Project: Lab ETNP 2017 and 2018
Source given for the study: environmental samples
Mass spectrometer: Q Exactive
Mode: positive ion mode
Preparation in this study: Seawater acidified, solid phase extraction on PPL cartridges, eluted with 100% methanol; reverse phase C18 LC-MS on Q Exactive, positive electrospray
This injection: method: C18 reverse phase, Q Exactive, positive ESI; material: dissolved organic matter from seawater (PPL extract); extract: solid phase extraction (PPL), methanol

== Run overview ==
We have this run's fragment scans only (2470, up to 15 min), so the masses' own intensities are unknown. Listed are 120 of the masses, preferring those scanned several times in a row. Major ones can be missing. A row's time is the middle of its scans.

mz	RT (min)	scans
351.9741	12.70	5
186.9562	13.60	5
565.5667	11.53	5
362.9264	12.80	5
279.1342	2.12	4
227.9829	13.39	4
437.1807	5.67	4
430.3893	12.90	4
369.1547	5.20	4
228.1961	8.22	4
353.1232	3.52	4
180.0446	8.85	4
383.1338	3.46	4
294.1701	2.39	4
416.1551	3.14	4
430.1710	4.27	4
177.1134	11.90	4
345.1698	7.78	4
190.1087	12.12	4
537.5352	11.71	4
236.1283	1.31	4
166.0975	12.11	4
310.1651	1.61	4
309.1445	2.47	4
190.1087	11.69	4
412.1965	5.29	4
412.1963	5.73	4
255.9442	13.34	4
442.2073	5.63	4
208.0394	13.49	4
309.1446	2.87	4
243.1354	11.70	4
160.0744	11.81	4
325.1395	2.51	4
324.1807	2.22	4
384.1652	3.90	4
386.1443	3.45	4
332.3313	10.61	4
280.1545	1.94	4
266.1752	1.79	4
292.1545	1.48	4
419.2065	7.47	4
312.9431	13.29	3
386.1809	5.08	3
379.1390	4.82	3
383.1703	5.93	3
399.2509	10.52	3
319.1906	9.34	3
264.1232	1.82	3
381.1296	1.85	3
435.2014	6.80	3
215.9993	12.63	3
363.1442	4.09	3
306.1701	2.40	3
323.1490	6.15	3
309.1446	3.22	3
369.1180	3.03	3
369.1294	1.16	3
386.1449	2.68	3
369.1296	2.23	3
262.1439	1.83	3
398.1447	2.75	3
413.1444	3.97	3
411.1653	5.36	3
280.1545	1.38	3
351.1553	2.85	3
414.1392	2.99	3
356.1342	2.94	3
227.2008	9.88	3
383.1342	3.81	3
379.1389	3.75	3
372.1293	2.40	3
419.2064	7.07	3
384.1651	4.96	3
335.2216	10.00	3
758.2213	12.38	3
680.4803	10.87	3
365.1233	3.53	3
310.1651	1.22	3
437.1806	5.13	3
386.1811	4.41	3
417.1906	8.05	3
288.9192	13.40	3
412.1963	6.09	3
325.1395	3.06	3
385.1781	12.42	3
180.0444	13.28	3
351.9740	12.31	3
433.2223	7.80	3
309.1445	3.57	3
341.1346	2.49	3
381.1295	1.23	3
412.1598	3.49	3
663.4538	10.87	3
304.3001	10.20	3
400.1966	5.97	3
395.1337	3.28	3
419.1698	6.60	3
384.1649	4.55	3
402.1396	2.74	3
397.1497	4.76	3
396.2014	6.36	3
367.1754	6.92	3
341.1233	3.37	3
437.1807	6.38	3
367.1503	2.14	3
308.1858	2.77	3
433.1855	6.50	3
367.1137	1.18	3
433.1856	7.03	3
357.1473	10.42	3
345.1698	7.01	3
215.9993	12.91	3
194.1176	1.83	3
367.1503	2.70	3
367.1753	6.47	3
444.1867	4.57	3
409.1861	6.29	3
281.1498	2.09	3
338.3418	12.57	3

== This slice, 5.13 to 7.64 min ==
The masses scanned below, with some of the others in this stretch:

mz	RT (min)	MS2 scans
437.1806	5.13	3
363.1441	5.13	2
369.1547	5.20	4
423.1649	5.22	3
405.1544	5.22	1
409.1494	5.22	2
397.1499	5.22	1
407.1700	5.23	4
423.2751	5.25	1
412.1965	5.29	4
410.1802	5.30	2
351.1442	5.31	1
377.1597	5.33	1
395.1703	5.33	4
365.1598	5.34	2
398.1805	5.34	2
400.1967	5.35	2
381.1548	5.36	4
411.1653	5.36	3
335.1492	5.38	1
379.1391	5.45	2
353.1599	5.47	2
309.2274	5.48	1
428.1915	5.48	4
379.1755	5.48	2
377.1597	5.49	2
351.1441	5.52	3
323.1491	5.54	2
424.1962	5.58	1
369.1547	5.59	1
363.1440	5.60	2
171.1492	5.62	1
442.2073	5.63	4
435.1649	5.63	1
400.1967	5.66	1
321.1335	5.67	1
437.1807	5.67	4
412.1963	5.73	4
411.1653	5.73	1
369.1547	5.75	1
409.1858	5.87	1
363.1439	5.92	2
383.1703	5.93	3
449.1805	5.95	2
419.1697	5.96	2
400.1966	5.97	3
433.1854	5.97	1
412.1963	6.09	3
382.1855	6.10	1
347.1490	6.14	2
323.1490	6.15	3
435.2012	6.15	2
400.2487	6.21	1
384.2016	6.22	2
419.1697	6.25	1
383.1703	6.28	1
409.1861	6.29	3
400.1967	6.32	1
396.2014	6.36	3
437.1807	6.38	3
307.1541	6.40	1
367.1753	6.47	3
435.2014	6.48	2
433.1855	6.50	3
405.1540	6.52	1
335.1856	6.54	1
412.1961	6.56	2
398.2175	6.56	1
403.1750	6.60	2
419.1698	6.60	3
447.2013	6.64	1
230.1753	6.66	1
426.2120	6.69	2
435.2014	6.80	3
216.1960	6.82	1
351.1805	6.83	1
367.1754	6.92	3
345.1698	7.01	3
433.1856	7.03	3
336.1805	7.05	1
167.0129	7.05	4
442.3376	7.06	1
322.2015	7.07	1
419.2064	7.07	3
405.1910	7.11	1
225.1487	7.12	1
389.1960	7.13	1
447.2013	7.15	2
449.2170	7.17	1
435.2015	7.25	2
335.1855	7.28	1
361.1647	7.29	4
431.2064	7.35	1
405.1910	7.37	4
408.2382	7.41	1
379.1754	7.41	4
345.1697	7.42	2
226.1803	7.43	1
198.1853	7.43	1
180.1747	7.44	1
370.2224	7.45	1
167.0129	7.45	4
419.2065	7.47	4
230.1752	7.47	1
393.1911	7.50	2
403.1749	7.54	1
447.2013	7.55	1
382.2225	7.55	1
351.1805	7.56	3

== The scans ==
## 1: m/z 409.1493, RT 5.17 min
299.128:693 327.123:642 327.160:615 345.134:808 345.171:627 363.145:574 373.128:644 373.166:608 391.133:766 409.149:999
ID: Likely formula C20H24O9 ([M+H]+, ion C20H25O9+).
Annotated peaks: 409.149 = precursor; 373.128 = C20H21O7+ (2 H2O lost); 363.145 = C19H23O7+ (CH2O2 lost); 345.134 = C19H21O6+ (CH2O2 + H2O lost); 327.123 = C19H19O5+; 299.128 = C18H19O4+

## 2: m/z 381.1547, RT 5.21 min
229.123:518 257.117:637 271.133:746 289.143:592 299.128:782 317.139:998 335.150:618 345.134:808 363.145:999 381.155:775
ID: Likely formula C19H24O8 ([M+H]+, ion C19H25O8+).
Annotated peaks: 381.155 = precursor; 363.145 = C19H23O7+ (H2O lost); 345.134 = C19H21O6+ (2 H2O lost); 335.150 = C18H23O6+ (CH2O2 lost); 317.139 = C18H21O5+ (CH2O2 + H2O lost); 299.128 = C18H19O4+; 289.143 = C17H21O4+ (C2H4O4 lost); 271.133 = C17H19O3+; 257.117 = C16H17O3+; 229.123 = C15H17O2+

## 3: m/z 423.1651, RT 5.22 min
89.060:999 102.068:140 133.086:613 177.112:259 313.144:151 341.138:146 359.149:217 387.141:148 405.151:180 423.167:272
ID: Best ion formula, uncertain: C21H27O9+.
Annotated peaks: 423.167 = precursor; 359.149 = C20H23O6+ (CH2O2 + H2O lost); 341.138 = C20H21O5+; 313.144 = C19H21O4+; 177.112 = C8H17O4+; 133.086 = C6H13O3+; 89.060 = C4H9O2+

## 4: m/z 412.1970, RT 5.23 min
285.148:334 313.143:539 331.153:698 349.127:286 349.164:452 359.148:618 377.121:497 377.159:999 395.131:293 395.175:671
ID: Likely formula C20H26O8 ([M+NH4]+, ion C20H30NO8+).
Annotated peaks: 377.159 = C20H25O7+ (H2O + NH3 lost); 359.148 = C20H23O6+ (2 H2O + NH3 lost); 349.164 = C19H25O6+ (CH5NO2 lost); 331.153 = C19H23O5+

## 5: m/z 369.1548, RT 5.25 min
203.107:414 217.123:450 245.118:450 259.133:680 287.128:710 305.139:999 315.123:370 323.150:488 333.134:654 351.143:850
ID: Ion formula C18H25O8+; adduct and structure open.
Annotated peaks: 351.143 = C18H23O7+ (H2O lost); 333.134 = C18H21O6+ (2 H2O lost); 323.150 = C17H23O6+ (CH2O2 lost); 315.123 = C18H19O5+ (3 H2O lost); 305.139 = C17H21O5+ (CH2O2 + H2O lost); 287.128 = C17H19O4+; 259.133 = C16H19O3+; 245.118 = C15H17O3+; 217.123 = C14H17O2+; 203.107 = C13H15O2+

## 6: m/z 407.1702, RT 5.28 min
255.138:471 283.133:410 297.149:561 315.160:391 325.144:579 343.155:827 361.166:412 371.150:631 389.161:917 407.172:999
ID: Likely formula C21H26O8 ([M+H]+, ion C21H27O8+).
Annotated peaks: 407.172 = precursor; 389.161 = C21H25O7+ (H2O lost); 371.150 = C21H23O6+ (2 H2O lost); 361.166 = C20H25O6+ (CH2O2 lost); 343.155 = C20H23O5+ (CH2O2 + H2O lost); 325.144 = C20H21O4+; 315.160 = C19H23O4+ (C2H4O4 lost); 297.149 = C19H21O3+; 283.133 = C18H19O3+; 255.138 = C17H19O2+

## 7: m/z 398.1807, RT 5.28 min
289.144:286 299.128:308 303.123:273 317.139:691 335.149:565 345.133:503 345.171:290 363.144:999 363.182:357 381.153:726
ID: Likely formula C19H24O8 ([M+NH4]+, ion C19H28NO8+).
Annotated peaks: 363.144 = C19H23O7+ (H2O + NH3 lost); 345.133 = C19H21O6+ (2 H2O + NH3 lost); 335.149 = C18H23O6+ (CH5NO2 lost); 317.139 = C18H21O5+; 303.123 = C17H19O5+; 299.128 = C18H19O4+; 289.144 = C17H21O4+

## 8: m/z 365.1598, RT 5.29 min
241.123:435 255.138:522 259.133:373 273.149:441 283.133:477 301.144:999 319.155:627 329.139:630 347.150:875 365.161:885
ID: Ion formula C19H25O7+; adduct and structure open.
Annotated peaks: 365.161 = precursor; 347.150 = C19H23O6+ (H2O lost); 329.139 = C19H21O5+ (2 H2O lost); 319.155 = C18H23O5+ (CH2O2 lost); 301.144 = C18H21O4+ (CH2O2 + H2O lost); 283.133 = C18H19O3+; 273.149 = C17H21O3+ (C2H4O4 lost); 259.133 = C16H19O3+; 255.138 = C17H19O2+; 241.123 = C16H17O2+

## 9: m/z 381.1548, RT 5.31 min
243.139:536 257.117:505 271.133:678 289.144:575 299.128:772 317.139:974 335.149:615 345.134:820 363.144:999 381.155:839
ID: Ion formula C19H25O8+; adduct and structure open.
Annotated peaks: 381.155 = precursor; 363.144 = C19H23O7+ (H2O lost); 345.134 = C19H21O6+ (2 H2O lost); 335.149 = C18H23O6+ (CH2O2 lost); 317.139 = C18H21O5+ (CH2O2 + H2O lost); 299.128 = C18H19O4+; 289.144 = C17H21O4+ (C2H4O4 lost); 271.133 = C17H19O3+; 257.117 = C16H17O3+; 243.139 = C16H19O2+

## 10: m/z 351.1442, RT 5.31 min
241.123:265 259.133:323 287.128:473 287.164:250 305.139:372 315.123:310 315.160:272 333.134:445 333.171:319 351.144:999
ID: Ion formula C18H23O7+; adduct and structure open.
Annotated peaks: 351.144 = precursor; 333.134 = C18H21O6+ (H2O lost); 315.123 = C18H19O5+ (2 H2O lost); 305.139 = C17H21O5+ (CH2O2 lost); 287.128 = C17H19O4+ (CH2O2 + H2O lost); 259.133 = C16H19O3+ (C2H4O4 lost); 241.123 = C16H17O2+

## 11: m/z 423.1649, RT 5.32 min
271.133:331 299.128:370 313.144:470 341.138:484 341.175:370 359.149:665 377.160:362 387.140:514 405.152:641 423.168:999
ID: Likely formula C21H26O9 ([M+H]+, ion C21H27O9+). Likely class: Prenol lipids.
Annotated peaks: 423.168 = precursor; 377.160 = C20H25O7+ (CH2O2 lost); 359.149 = C20H23O6+ (CH2O2 + H2O lost); 341.138 = C20H21O5+; 313.144 = C19H21O4+; 299.128 = C18H19O4+; 271.133 = C17H19O3+

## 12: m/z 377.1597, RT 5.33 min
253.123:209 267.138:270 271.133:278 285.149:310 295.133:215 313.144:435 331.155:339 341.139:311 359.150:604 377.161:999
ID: Ion formula C20H25O7+; adduct and structure open.
Annotated peaks: 377.161 = precursor; 359.150 = C20H23O6+ (H2O lost); 341.139 = C20H21O5+ (2 H2O lost); 331.155 = C19H23O5+ (CH2O2 lost); 313.144 = C19H21O4+ (CH2O2 + H2O lost); 295.133 = C19H19O3+; 285.149 = C18H21O3+ (C2H4O4 lost); 271.133 = C17H19O3+; 267.138 = C18H19O2+; 253.123 = C17H17O2+

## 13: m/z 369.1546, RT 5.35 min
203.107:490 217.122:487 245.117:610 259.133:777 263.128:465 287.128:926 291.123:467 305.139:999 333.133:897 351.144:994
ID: Likely formula C18H24O8 ([M+H]+, ion C18H25O8+).
Annotated peaks: 351.144 = C18H23O7+ (H2O lost); 333.133 = C18H21O6+ (2 H2O lost); 305.139 = C17H21O5+ (CH2O2 + H2O lost); 291.123 = C16H19O5+ (C2H6O3 lost); 287.128 = C17H19O4+; 263.128 = C15H19O4+; 259.133 = C16H19O3+; 245.117 = C15H17O3+; 217.122 = C14H17O2+; 203.107 = C13H15O2+

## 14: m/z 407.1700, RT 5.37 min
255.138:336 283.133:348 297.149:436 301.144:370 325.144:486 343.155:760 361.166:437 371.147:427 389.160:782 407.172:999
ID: Likely formula C21H26O8 ([M+H]+, ion C21H27O8+).
Annotated peaks: 407.172 = precursor; 389.160 = C21H25O7+ (H2O lost); 361.166 = C20H25O6+ (CH2O2 lost); 343.155 = C20H23O5+ (CH2O2 + H2O lost); 325.144 = C20H21O4+; 301.144 = C18H21O4+; 297.149 = C19H21O3+; 283.133 = C18H19O3+; 255.138 = C17H19O2+

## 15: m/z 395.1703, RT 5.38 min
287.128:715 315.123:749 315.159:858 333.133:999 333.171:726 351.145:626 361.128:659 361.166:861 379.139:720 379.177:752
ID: Best ion formula, uncertain: C20H27O8+.
Annotated peaks: 379.139 = C19H23O8+ (CH4 lost); 361.128 = C19H21O7+; 351.145 = C18H23O7+ (C2H4O lost); 333.171 = C19H25O5+ (CH2O3 lost); 333.133 = C18H21O6+ (C2H6O2 lost); 315.159 = C19H23O4+ (CH4O4 lost); 315.123 = C18H19O5+; 287.128 = C17H19O4+

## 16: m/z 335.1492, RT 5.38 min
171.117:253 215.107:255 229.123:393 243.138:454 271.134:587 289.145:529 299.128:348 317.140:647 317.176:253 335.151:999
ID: Ion formula C18H23O6+; adduct and structure open.
Annotated peaks: 335.151 = precursor; 317.140 = C18H21O5+ (H2O lost); 299.128 = C18H19O4+ (2 H2O lost); 289.145 = C17H21O4+ (CH2O2 lost); 271.134 = C17H19O3+ (CH2O2 + H2O lost); 243.138 = C16H19O2+ (C2H4O4 lost); 229.123 = C15H17O2+; 215.107 = C14H15O2+; 171.117 = C13H15+

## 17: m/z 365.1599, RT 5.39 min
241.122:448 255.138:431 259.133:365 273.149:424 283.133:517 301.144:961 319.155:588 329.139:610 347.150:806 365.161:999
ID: Ion formula C19H25O7+; adduct and structure open.
Annotated peaks: 365.161 = precursor; 347.150 = C19H23O6+ (H2O lost); 329.139 = C19H21O5+ (2 H2O lost); 319.155 = C18H23O5+ (CH2O2 lost); 301.144 = C18H21O4+ (CH2O2 + H2O lost); 283.133 = C18H19O3+; 273.149 = C17H21O3+ (C2H4O4 lost); 259.133 = C16H19O3+; 255.138 = C17H19O2+; 241.122 = C16H17O2+

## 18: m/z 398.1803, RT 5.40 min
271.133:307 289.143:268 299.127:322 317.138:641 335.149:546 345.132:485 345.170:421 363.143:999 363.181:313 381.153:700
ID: Likely formula C19H24O8 ([M+NH4]+, ion C19H28NO8+).
Annotated peaks: 363.143 = C19H23O7+ (H2O + NH3 lost); 335.149 = C18H23O6+ (CH5NO2 lost); 317.138 = C18H21O5+; 299.127 = C18H19O4+; 289.143 = C17H21O4+; 271.133 = C17H19O3+

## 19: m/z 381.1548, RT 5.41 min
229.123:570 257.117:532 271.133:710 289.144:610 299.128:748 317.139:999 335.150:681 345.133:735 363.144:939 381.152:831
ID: Ion formula C19H25O8+; adduct and structure open.
Annotated peaks: 381.152 = precursor; 363.144 = C19H23O7+ (H2O lost); 345.133 = C19H21O6+ (2 H2O lost); 335.150 = C18H23O6+ (CH2O2 lost); 317.139 = C18H21O5+ (CH2O2 + H2O lost); 299.128 = C18H19O4+; 289.144 = C17H21O4+ (C2H4O4 lost); 271.133 = C17H19O3+; 257.117 = C16H17O3+; 229.123 = C15H17O2+

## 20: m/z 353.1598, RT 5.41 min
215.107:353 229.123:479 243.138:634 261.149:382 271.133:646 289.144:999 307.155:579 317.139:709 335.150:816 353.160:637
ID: Likely formula C18H24O7 ([M+H]+, ion C18H25O7+).
Chance of each structure for C18H24O7 [M+H]+: 0.07 CC(O)C1OC(=O)CC2C1CC1OC(=O)C3(C)C(O)C4OC4C2(C)C13 (in silico); 0.04 CC1C(=O)OC2CC34C5CC(C(C)(C)C)C3C(O)OC4(C(=O)O5)C21O; 0.89 none of these
Annotated peaks: 353.160 = precursor; 335.150 = C18H23O6+ (H2O lost); 317.139 = C18H21O5+ (2 H2O lost); 307.155 = C17H23O5+ (CH2O2 lost); 289.144 = C17H21O4+ (CH2O2 + H2O lost); 271.133 = C17H19O3+; 261.149 = C16H21O3+ (C2H4O4 lost); 243.138 = C16H19O2+; 229.123 = C15H17O2+; 215.107 = C14H15O2+

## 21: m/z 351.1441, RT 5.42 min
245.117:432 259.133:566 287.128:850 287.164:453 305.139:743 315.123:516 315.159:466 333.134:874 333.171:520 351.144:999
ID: Ion formula C18H23O7+; adduct and structure open.
Annotated peaks: 351.144 = precursor; 333.134 = C18H21O6+ (H2O lost); 315.123 = C18H19O5+ (2 H2O lost); 305.139 = C17H21O5+ (CH2O2 lost); 287.128 = C17H19O4+ (CH2O2 + H2O lost); 259.133 = C16H19O3+ (C2H4O4 lost); 245.117 = C15H17O3+

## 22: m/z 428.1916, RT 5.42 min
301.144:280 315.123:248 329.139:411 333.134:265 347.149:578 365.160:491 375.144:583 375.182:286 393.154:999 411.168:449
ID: Likely formula C20H26O9 ([M+NH4]+, ion C20H30NO9+).
Annotated peaks: 393.154 = C20H25O8+ (H2O + NH3 lost); 375.144 = C20H23O7+ (2 H2O + NH3 lost); 365.160 = C19H25O7+ (CH5NO2 lost); 347.149 = C19H23O6+; 333.134 = C18H21O6+; 329.139 = C19H21O5+; 315.123 = C18H19O5+; 301.144 = C18H21O4+

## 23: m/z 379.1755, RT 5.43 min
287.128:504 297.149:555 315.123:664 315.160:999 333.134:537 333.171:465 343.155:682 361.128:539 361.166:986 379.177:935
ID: Ion formula C20H27O7+; adduct and structure open.
Annotated peaks: 379.177 = precursor; 361.166 = C20H25O6+ (H2O lost); 343.155 = C20H23O5+ (2 H2O lost); 333.171 = C19H25O5+ (CH2O2 lost); 333.134 = C18H21O6+ (C2H6O lost); 315.160 = C19H23O4+ (CH2O2 + H2O lost); 315.123 = C18H19O5+; 297.149 = C19H21O3+; 287.128 = C17H19O4+ (C3H8O3 lost)

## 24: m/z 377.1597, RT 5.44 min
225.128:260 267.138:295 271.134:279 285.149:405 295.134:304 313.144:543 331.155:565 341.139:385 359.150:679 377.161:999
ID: Ion formula C20H25O7+; adduct and structure open.
Annotated peaks: 377.161 = precursor; 359.150 = C20H23O6+ (H2O lost); 341.139 = C20H21O5+ (2 H2O lost); 331.155 = C19H23O5+ (CH2O2 lost); 313.144 = C19H21O4+ (CH2O2 + H2O lost); 295.134 = C19H19O3+; 285.149 = C18H21O3+ (C2H4O4 lost); 271.134 = C17H19O3+; 267.138 = C18H19O2+; 225.128 = C16H17O+

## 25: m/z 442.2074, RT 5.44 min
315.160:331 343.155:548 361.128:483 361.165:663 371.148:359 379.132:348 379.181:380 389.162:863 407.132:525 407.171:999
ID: Likely formula C21H28O9 ([M+NH4]+, ion C21H32NO9+).
Annotated peaks: 407.171 = C21H27O8+ (H2O + NH3 lost); 361.165 = C20H25O6+; 361.128 = C19H21O7+; 343.155 = C20H23O5+; 315.160 = C19H23O4+

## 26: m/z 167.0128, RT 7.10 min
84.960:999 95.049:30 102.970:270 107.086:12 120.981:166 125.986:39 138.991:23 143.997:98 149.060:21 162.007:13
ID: Likely inorganic or metal-containing ion.

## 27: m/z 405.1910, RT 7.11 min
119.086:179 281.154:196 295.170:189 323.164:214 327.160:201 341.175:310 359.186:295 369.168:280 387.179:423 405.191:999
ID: Likely formula C22H28O7 ([M+H]+, ion C22H29O7+).
Annotated peaks: 405.191 = precursor; 359.186 = C21H27O5+ (CH2O2 lost); 341.175 = C21H25O4+ (CH2O2 + H2O lost); 327.160 = C20H23O4+ (C2H6O3 lost); 323.164 = C21H23O3+; 295.170 = C20H23O2+; 281.154 = C19H21O2+; 119.086 = C9H11+

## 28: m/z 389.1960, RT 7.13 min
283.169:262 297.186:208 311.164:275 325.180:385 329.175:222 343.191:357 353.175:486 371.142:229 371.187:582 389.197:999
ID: Likely formula C22H28O6 ([M+H]+, ion C22H29O6+).
Annotated peaks: 389.197 = precursor; 353.175 = C22H25O4+ (2 H2O lost); 343.191 = C21H27O4+ (CH2O2 lost); 329.175 = C20H25O4+ (C2H4O2 lost); 325.180 = C21H25O3+ (CH2O2 + H2O lost); 311.164 = C20H23O3+ (C2H6O3 lost); 297.186 = C20H25O2+ (C2H4O4 lost); 283.169 = C19H23O2+

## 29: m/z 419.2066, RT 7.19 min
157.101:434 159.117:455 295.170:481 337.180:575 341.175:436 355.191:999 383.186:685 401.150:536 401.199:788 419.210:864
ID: Likely formula C23H30O7 ([M+H]+, ion C23H31O7+).
Annotated peaks: 419.210 = precursor; 383.186 = C23H27O5+ (2 H2O lost); 355.191 = C22H27O4+ (CH2O2 + H2O lost); 341.175 = C21H25O4+ (C2H6O3 lost); 337.180 = C22H25O3+; 295.170 = C20H23O2+; 159.117 = C12H15+; 157.101 = C12H13+

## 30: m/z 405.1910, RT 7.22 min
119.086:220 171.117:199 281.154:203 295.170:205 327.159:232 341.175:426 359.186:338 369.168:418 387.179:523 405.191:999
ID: Likely formula C22H28O7 ([M+H]+, ion C22H29O7+).
Annotated peaks: 405.191 = precursor; 359.186 = C21H27O5+ (CH2O2 lost); 341.175 = C21H25O4+ (CH2O2 + H2O lost); 327.159 = C20H23O4+ (C2H6O3 lost); 295.170 = C20H23O2+; 281.154 = C19H21O2+; 171.117 = C13H15+; 119.086 = C9H11+

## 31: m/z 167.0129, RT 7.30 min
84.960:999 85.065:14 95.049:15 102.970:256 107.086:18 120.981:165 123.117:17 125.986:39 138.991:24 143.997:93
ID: Likely inorganic or metal-containing ion.

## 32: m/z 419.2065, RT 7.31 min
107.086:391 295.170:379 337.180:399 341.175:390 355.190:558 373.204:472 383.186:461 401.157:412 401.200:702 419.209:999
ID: Ion formula C23H31O7+; adduct and structure open.
Annotated peaks: 419.209 = precursor; 383.186 = C23H27O5+ (2 H2O lost); 355.190 = C22H27O4+ (CH2O2 + H2O lost); 341.175 = C21H25O4+ (C2H6O3 lost); 337.180 = C22H25O3+; 295.170 = C20H23O2+; 107.086 = C8H11+

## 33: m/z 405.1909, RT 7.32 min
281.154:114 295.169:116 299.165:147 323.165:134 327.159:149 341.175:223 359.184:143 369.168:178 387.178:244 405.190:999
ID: Likely formula C22H28O7 ([M+H]+, ion C22H29O7+).
Annotated peaks: 405.190 = precursor; 341.175 = C21H25O4+ (CH2O2 + H2O lost); 327.159 = C20H23O4+ (C2H6O3 lost); 323.165 = C21H23O3+; 299.165 = C19H23O3+; 295.169 = C20H23O2+; 281.154 = C19H21O2+

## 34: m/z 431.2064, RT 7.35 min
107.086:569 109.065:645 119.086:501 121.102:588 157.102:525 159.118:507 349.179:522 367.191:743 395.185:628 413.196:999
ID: Likely formula C24H30O7 ([M+H]+, ion C24H31O7+).
Chance of each structure for C24H30O7 [M+H]+: 0.19 Terretonin C, C=C1CC2(O)C3(C)CCC(=O)C(C)(C)C3=C(O)C(=O)C2(C)C2C(=O)OC(C)C(=O)C12C; 0.07 CC1OC2OC(=O)C3(C)CC4=C(CO)C5=C(CCC4(C)C(C1=O)C23)C(C)(C)OC(=O)C5; 0.03 C=C1CC2C3(C)C(=C(O)C(=O)C2(C)C2C(=O)OC(C)C(=O)C12C)C(C)(C)C(=O)CC3O (in silico); 0.03 CC1OC2OC(=O)C3(C)CC4C(C)C5=C(CC(=O)C4(C)C(C1=O)C23)C(C)(C)OC(=O)C5 (in silico); 0.68 none of these
Annotated peaks: 413.196 = C24H29O6+ (H2O lost); 395.185 = C24H27O5+ (2 H2O lost); 367.191 = C23H27O4+ (CH2O2 + H2O lost); 349.179 = C23H25O3+; 159.118 = C12H15+; 157.102 = C12H13+; 121.102 = C9H13+; 119.086 = C9H11+; 109.065 = C7H9O+; 107.086 = C8H11+

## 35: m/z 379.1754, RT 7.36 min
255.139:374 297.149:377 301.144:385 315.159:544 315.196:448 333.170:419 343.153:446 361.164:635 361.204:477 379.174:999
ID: Likely formula C20H26O7 ([M+H]+, ion C20H27O7+).
Annotated peaks: 379.174 = precursor; 343.153 = C20H23O5+ (2 H2O lost); 333.170 = C19H25O5+ (CH2O2 lost); 315.159 = C19H23O4+ (CH2O2 + H2O lost); 301.144 = C18H21O4+ (C2H6O3 lost); 297.149 = C19H21O3+; 255.139 = C17H19O2+

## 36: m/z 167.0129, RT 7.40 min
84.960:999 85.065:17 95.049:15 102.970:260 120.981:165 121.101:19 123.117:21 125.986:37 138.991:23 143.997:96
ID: Likely inorganic or metal-containing ion.

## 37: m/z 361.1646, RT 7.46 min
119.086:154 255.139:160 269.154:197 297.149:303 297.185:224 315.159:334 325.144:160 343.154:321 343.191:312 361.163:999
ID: Likely formula C20H24O6 ([M+H]+, ion C20H25O6+).
Annotated peaks: 361.163 = precursor; 343.154 = C20H23O5+ (H2O lost); 325.144 = C20H21O4+ (2 H2O lost); 315.159 = C19H23O4+ (CH2O2 lost); 297.149 = C19H21O3+ (CH2O2 + H2O lost); 269.154 = C18H21O2+ (C2H4O4 lost); 255.139 = C17H19O2+; 119.086 = C9H11+

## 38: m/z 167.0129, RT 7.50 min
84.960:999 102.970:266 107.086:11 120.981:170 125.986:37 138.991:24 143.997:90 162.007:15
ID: Likely inorganic or metal-containing ion.

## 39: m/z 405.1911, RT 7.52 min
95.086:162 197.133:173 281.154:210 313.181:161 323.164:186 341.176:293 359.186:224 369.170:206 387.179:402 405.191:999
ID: Likely formula C22H28O7 ([M+H]+, ion C22H29O7+).
Annotated peaks: 405.191 = precursor; 369.170 = C22H25O5+ (2 H2O lost); 359.186 = C21H27O5+ (CH2O2 lost); 341.176 = C21H25O4+ (CH2O2 + H2O lost); 323.164 = C21H23O3+; 313.181 = C20H25O3+ (C2H4O4 lost); 281.154 = C19H21O2+; 197.133 = C15H17+; 95.086 = C7H11+

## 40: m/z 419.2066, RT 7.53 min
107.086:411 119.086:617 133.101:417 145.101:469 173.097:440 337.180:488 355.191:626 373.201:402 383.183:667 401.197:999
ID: Likely formula C23H30O7 ([M+H]+, ion C23H31O7+).
Annotated peaks: 401.197 = C23H29O6+ (H2O lost); 373.201 = C22H29O5+ (CH2O2 lost); 355.191 = C22H27O4+ (CH2O2 + H2O lost); 337.180 = C22H25O3+; 173.097 = C12H13O+; 145.101 = C11H13+; 133.101 = C10H13+; 119.086 = C9H11+; 107.086 = C8H11+

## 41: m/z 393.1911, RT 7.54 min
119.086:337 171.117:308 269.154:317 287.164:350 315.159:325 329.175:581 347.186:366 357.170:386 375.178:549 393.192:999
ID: Likely formula C21H28O7 ([M+H]+, ion C21H29O7+).
Annotated peaks: 393.192 = precursor; 357.170 = C21H25O5+ (2 H2O lost); 347.186 = C20H27O5+ (CH2O2 lost); 329.175 = C20H25O4+ (CH2O2 + H2O lost); 315.159 = C19H23O4+ (C2H6O3 lost); 287.164 = C18H23O3+; 269.154 = C18H21O2+; 171.117 = C13H15+; 119.086 = C9H11+

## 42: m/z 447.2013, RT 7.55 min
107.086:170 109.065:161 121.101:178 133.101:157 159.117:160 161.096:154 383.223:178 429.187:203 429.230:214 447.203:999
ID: Ion formula C24H31O8+; adduct and structure open.
Annotated peaks: 447.203 = precursor; 161.096 = C11H13O+; 159.117 = C12H15+; 133.101 = C10H13+; 121.101 = C9H13+; 109.065 = C7H9O+; 107.086 = C8H11+

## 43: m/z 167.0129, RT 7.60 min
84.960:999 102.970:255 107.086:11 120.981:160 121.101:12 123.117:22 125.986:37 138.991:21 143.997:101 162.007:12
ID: Likely inorganic or metal-containing ion.

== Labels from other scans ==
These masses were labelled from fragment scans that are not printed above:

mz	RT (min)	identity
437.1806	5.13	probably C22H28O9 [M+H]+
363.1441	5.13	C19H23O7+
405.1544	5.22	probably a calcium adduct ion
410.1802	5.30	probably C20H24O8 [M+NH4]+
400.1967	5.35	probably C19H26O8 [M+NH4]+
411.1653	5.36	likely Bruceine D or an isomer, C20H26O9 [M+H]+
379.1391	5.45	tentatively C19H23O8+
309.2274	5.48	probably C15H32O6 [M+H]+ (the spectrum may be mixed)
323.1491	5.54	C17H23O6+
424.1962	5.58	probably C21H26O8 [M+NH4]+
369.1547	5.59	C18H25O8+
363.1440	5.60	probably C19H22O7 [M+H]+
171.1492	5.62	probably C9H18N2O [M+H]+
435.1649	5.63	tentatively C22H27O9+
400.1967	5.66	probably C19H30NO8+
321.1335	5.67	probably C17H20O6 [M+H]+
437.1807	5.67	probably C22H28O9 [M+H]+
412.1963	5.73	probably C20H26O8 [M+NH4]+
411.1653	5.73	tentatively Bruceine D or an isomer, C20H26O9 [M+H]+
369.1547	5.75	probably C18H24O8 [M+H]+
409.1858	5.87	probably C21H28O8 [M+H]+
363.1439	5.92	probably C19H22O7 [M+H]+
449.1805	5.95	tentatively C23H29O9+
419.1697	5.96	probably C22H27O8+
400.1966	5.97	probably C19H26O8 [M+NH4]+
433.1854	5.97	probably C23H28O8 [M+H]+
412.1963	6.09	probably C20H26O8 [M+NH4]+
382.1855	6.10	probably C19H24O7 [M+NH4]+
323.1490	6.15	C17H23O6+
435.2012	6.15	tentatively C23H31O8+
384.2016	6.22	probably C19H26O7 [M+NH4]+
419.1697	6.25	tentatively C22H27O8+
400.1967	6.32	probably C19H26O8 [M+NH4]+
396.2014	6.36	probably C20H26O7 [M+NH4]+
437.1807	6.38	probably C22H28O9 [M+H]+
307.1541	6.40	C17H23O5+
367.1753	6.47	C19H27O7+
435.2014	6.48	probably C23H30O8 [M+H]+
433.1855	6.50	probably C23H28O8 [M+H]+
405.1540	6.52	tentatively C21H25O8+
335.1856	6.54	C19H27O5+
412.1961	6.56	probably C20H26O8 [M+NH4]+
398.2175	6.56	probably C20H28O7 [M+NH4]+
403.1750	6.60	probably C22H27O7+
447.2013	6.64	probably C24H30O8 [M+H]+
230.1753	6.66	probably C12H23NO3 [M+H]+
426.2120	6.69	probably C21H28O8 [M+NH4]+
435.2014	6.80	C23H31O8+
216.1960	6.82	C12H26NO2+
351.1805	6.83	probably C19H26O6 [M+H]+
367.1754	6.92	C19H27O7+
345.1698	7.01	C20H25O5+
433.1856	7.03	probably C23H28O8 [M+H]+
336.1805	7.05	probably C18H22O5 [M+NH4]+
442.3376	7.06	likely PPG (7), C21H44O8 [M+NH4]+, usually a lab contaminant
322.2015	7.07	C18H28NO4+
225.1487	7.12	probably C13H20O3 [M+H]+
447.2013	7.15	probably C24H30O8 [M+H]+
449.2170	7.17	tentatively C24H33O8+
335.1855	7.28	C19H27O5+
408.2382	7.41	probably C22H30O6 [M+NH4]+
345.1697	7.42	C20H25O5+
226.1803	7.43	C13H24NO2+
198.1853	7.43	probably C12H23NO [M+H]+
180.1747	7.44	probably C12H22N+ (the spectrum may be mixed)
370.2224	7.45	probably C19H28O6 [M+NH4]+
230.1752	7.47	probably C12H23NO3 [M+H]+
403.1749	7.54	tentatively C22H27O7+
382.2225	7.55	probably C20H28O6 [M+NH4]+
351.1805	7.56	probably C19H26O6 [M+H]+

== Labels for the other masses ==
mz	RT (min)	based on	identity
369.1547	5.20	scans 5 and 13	probably C18H24O8 [M+H]+
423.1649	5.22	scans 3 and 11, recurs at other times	probably C21H26O9 [M+H]+ (perhaps background, or a peak's tail)
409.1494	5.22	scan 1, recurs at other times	probably C20H24O9 [M+H]+ (perhaps background, or a peak's tail)
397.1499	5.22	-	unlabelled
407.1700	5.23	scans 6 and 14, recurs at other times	probably C21H26O8 [M+H]+ (perhaps background, or a peak's tail)
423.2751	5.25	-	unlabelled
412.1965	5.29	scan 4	probably C20H26O8 [M+NH4]+
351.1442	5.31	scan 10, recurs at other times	C18H23O7+ (perhaps background, or a peak's tail)
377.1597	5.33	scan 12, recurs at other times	C20H25O7+ (perhaps background, or a peak's tail)
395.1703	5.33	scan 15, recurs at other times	tentatively C20H27O8+ (perhaps background, or a peak's tail)
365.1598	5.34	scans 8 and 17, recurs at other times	C19H25O7+ (perhaps background, or a peak's tail)
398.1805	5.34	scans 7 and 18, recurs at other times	probably C19H24O8 [M+NH4]+ (perhaps background, or a peak's tail)
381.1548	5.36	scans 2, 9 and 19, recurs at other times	probably C19H24O8 [M+H]+ (perhaps background, or a peak's tail)
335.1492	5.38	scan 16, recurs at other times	C18H23O6+ (perhaps background, or a peak's tail)
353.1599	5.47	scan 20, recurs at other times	probably C18H24O7 [M+H]+ (perhaps background, or a peak's tail)
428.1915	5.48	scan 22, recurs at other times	probably C20H26O9 [M+NH4]+ (perhaps background, or a peak's tail)
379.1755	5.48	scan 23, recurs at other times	C20H27O7+ (perhaps background, or a peak's tail)
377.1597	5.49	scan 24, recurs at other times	C20H25O7+ (perhaps background, or a peak's tail)
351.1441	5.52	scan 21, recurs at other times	C18H23O7+ (perhaps background, or a peak's tail)
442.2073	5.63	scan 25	probably C21H28O9 [M+NH4]+
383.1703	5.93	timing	probably [M+H]+ of the molecule that gives 400.1966 (C19H26O8)
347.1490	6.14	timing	probably [M+H-H2O]+ of the molecule that gives 382.1855 (C19H24O7)
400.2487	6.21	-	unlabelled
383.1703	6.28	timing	probably [M+H]+ of the molecule that gives 400.1967 (C19H26O8)
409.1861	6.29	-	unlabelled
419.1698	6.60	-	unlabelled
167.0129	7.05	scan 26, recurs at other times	probably an inorganic or metal-containing ion (perhaps background, or a peak's tail)
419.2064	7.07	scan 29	probably C23H30O7 [M+H]+
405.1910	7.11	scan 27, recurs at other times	probably C22H28O7 [M+H]+ (perhaps background, or a peak's tail)
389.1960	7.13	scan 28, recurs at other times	probably C22H28O6 [M+H]+ (perhaps background, or a peak's tail)
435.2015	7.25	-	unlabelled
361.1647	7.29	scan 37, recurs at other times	probably C20H24O6 [M+H]+ (perhaps background, or a peak's tail)
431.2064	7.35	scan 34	probably C24H30O7 [M+H]+
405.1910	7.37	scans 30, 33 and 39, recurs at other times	probably C22H28O7 [M+H]+ (perhaps background, or a peak's tail)
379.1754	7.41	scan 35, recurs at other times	probably C20H26O7 [M+H]+ (perhaps background, or a peak's tail)
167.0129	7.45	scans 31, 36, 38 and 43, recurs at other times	probably an inorganic or metal-containing ion (perhaps background, or a peak's tail)
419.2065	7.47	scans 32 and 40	probably C23H30O7 [M+H]+
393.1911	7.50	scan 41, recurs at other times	probably C21H28O7 [M+H]+ (perhaps background, or a peak's tail)
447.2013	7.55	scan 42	C24H31O8+

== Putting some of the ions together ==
- At 5.97 min, 2 masses probably come from one molecule, C19H26O8: 400.1966 [M+NH4]+ and 383.1703 [M+H]+.
- At 6.10 min, 2 masses probably come from one molecule, C19H24O7: 382.1855 [M+NH4]+ and 347.1490 [M+H-H2O]+.
- At 6.32 min, 2 masses probably come from one molecule, C19H26O8: 400.1967 [M+NH4]+ and 383.1703 [M+H]+.